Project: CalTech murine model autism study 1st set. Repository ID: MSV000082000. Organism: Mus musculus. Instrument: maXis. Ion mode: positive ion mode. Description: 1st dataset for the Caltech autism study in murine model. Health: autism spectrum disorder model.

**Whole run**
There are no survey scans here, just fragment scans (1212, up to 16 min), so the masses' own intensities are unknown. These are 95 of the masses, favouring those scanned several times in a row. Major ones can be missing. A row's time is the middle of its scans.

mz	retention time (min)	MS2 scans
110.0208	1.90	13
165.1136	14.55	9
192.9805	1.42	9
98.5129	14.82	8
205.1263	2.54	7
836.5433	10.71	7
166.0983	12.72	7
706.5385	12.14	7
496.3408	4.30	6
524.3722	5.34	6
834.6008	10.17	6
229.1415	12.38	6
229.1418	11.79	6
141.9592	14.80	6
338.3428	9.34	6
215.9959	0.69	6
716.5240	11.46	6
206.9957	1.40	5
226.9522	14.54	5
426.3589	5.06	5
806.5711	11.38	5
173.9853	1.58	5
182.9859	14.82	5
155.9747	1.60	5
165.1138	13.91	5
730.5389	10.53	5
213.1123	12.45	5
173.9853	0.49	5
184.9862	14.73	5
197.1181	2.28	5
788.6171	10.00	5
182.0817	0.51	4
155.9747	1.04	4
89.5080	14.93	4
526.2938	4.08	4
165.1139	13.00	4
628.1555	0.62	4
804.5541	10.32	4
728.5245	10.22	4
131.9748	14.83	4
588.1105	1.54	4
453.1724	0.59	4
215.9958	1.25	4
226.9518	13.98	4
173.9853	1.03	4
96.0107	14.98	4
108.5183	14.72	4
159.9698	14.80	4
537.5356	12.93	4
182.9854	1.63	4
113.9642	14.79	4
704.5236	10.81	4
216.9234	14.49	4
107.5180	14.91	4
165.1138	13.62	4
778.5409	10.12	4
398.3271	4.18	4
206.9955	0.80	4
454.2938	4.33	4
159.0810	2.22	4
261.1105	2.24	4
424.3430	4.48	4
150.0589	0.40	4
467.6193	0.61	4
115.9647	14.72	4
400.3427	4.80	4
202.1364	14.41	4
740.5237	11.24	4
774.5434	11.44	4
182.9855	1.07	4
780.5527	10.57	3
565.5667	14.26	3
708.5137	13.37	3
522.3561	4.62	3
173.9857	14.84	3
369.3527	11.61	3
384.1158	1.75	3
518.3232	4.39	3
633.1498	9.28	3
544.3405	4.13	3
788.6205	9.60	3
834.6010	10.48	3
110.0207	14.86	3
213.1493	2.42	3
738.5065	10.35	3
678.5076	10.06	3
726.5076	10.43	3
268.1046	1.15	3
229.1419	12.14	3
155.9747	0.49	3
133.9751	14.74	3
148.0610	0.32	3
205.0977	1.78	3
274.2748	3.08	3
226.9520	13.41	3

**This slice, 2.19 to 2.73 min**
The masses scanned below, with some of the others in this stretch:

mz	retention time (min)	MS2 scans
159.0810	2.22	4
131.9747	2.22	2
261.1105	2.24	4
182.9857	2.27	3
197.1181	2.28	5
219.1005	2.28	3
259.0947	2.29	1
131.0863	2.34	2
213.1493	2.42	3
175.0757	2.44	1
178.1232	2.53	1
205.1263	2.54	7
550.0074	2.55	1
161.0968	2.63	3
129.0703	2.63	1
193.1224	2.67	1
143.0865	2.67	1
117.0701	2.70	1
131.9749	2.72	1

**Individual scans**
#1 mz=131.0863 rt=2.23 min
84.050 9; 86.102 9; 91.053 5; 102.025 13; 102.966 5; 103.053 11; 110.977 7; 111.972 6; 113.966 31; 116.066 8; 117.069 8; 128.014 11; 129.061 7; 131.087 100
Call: Composition C10H11+; not identified further. This scan alone may not settle the call.

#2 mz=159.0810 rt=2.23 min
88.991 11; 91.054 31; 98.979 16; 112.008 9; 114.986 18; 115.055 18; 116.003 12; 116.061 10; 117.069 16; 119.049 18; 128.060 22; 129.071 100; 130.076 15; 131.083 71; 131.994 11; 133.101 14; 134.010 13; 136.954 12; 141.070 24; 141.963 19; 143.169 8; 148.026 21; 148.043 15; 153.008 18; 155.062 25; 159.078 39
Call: Composition C11H11O+; not identified further. This scan alone may not settle the call.

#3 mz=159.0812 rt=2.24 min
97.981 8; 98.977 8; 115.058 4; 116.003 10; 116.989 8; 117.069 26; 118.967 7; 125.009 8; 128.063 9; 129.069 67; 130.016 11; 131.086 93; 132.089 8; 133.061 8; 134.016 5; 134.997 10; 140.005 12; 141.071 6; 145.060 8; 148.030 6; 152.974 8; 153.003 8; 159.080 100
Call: Composition C11H11O+; not identified further. This scan alone may not settle the call. Estimated probability 0.98.
Assigned peaks: 159.080 precursor | 141.071 C11H9+ (loss of H2O) | 131.086 C10H11+ (loss of CO) | 129.069 C10H9+ (loss of CH2O)

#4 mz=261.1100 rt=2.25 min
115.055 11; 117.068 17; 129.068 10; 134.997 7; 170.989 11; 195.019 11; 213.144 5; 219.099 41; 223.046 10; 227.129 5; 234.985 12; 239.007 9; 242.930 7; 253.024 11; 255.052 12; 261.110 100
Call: Tentative composition C13H18NaO4+.

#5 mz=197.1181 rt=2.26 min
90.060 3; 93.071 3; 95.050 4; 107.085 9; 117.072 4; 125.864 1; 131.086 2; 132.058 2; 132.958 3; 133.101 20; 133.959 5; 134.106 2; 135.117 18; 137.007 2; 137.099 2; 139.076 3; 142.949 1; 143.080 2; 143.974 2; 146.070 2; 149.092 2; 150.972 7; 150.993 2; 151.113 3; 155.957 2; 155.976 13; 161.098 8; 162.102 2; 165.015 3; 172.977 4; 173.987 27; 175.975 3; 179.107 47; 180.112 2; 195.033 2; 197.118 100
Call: Likely Loliolide, CC1(C)CC(O)CC2(C)OC(=O)C=C12 (C11H16O3, [M+H]+). Estimated probability 0.84.
Assigned peaks: 197.118 precursor | 179.107 C11H15O2+ (loss of H2O) | 151.113 C10H15O+ (loss of CH2O2) | 139.076 C8H11O2+ (loss of C3H6O) | 135.117 C10H15+ (loss of CH2O3) | 133.101 C10H13+ (loss of CH2O2 + H2O) | 131.086 C10H11+ | 117.072 C9H9+ | 107.085 C8H11+ (loss of C3H6O3) | 95.050 C6H7O+ | 93.071 C7H9+
Structure candidates for C11H16O3 [M+H]+, most likely first: 0.84 Loliolide, CC1(C)CC(O)CC2(C)OC(=O)C=C12 | 0.16 other

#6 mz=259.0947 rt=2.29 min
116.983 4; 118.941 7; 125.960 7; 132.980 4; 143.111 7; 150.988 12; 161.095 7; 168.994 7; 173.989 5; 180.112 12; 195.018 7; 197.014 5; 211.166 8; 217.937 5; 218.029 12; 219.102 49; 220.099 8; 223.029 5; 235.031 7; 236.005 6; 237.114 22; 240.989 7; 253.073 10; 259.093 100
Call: Tentative composition C13H16NaO4+.

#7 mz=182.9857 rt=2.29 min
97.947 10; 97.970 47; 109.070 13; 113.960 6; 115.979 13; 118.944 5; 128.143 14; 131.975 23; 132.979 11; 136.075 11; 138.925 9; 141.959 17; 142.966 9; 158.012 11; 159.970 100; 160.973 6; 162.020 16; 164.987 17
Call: Reads as inorganic or metal-containing ion. Estimated probability 0.80.

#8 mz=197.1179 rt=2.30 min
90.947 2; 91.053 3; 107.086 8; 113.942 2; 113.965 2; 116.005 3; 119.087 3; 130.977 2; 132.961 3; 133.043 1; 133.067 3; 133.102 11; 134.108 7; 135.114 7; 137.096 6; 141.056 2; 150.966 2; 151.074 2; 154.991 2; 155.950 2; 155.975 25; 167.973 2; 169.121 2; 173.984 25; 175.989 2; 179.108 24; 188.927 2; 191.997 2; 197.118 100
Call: Likely Loliolide, CC1(C)CC(O)CC2(C)OC(=O)C=C12 (C11H16O3, [M+H]+).

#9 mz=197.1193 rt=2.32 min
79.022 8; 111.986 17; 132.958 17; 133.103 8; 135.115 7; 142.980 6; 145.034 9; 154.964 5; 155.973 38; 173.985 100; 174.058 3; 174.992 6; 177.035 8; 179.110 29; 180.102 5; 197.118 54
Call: Tentative composition C11H17O3+. This scan alone may not settle the call. Some main peaks are unassigned, so the spectrum may be mixed.

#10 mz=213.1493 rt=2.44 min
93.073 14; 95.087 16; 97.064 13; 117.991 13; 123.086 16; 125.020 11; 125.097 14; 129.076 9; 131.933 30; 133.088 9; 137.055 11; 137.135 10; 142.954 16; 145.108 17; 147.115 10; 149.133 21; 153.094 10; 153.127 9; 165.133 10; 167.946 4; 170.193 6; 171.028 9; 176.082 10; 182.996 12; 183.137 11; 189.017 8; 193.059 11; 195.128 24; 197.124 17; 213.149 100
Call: Tentative composition C12H21O3+. Some main peaks are unassigned, so the spectrum may be mixed.

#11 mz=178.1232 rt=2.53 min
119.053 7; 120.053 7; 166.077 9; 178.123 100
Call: Tentative composition C11H16NO+.

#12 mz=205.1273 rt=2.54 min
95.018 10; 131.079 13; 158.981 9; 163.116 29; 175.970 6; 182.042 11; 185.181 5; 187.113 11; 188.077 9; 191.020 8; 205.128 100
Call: Tentative composition C10H21O2S+. This scan alone may not settle the call.

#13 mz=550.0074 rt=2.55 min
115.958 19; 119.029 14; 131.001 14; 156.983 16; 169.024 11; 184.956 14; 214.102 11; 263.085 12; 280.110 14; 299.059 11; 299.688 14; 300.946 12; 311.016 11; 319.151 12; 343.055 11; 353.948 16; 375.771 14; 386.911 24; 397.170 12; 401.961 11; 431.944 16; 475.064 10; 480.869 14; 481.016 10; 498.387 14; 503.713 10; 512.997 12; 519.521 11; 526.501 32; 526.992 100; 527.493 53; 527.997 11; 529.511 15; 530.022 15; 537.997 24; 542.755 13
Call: Unknown.

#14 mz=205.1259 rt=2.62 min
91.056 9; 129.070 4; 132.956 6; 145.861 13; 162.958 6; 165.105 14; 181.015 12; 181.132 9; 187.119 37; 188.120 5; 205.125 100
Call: Unassigned.

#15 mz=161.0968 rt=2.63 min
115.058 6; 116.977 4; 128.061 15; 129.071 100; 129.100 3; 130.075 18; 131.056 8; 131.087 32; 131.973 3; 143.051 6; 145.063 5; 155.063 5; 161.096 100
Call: Likely formula C11H12O ([M+H]+, ion C11H13O+). This scan alone may not settle the call. Estimated probability 0.86.
Assigned peaks: 161.096 precursor | 131.087 C10H11+ (loss of CH2O) | 129.071 C10H9+ (loss of CH4O)
Structure candidates for C11H12O [M+H]+, most likely first: 0.14 1-methoxy-6-methyl-1H-indene, COC1C=Cc2ccc(C)cc21 | 0.03 2-(2,3-dihydro-1H-inden-4-yl)oxirane, c1cc2c(c(C3CO3)c1)CCC2 | 0.83 other

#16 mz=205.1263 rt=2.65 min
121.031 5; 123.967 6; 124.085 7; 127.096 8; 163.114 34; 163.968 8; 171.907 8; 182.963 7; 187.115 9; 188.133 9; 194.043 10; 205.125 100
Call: Tentative composition C10H21O2S+. This scan alone may not settle the call.

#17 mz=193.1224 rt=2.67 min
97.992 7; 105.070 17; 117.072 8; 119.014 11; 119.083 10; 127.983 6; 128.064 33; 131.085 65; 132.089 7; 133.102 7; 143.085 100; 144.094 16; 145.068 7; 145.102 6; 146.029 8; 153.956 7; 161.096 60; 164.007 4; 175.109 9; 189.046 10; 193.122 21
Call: Composition C12H17O2+; not identified further. This scan alone may not settle the call. Estimated probability 0.92.
Assigned peaks: 193.122 precursor | 161.096 C11H13O+ (loss of CH4O) | 145.102 C11H13+ (loss of CH4O2) | 133.102 C10H13+ (loss of C2H4O2) | 131.085 C10H11+ (loss of C2H6O2) | 117.072 C9H9+ (loss of C3H8O2) | 105.070 C8H9+ (loss of C4H8O2)

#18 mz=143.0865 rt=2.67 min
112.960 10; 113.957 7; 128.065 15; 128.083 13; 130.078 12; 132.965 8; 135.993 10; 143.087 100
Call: Tentative composition C11H11+. This ion alone may not settle the call.

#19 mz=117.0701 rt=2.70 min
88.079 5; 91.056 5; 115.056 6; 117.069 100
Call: Composition C9H9+; not identified further.

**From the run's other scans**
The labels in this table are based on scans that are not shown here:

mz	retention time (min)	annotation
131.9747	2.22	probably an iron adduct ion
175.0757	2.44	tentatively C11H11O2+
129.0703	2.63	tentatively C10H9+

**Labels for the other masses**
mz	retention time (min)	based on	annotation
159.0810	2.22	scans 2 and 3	probably C11H11O+
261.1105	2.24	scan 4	tentatively C13H18NaO4+
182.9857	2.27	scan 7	probably an inorganic or metal-containing ion
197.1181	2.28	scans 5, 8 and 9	likely Loliolide, C11H16O3 [M+H]+
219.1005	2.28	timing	probably [M+Na]+ of the molecule that gives 197.1181 (likely Loliolide)
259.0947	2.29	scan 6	tentatively C13H16NaO4+
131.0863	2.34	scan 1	probably C10H11+
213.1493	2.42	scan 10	tentatively C12H21O3+ (the spectrum may be mixed)
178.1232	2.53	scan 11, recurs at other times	tentatively C11H16NO+ (perhaps background, or a peak's tail)
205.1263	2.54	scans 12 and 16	tentatively C10H21O2S+
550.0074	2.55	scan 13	unknown
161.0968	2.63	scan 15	probably C11H12O [M+H]+
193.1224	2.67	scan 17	probably C12H17O2+
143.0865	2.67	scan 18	tentatively C11H11+
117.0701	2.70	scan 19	probably C9H9+
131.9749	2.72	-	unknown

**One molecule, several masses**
- At 2.28 min, 2 masses probably come from one molecule, likely Loliolide (C11H16O3): 197.1181 [M+H]+ and 219.1005 [M+Na]+.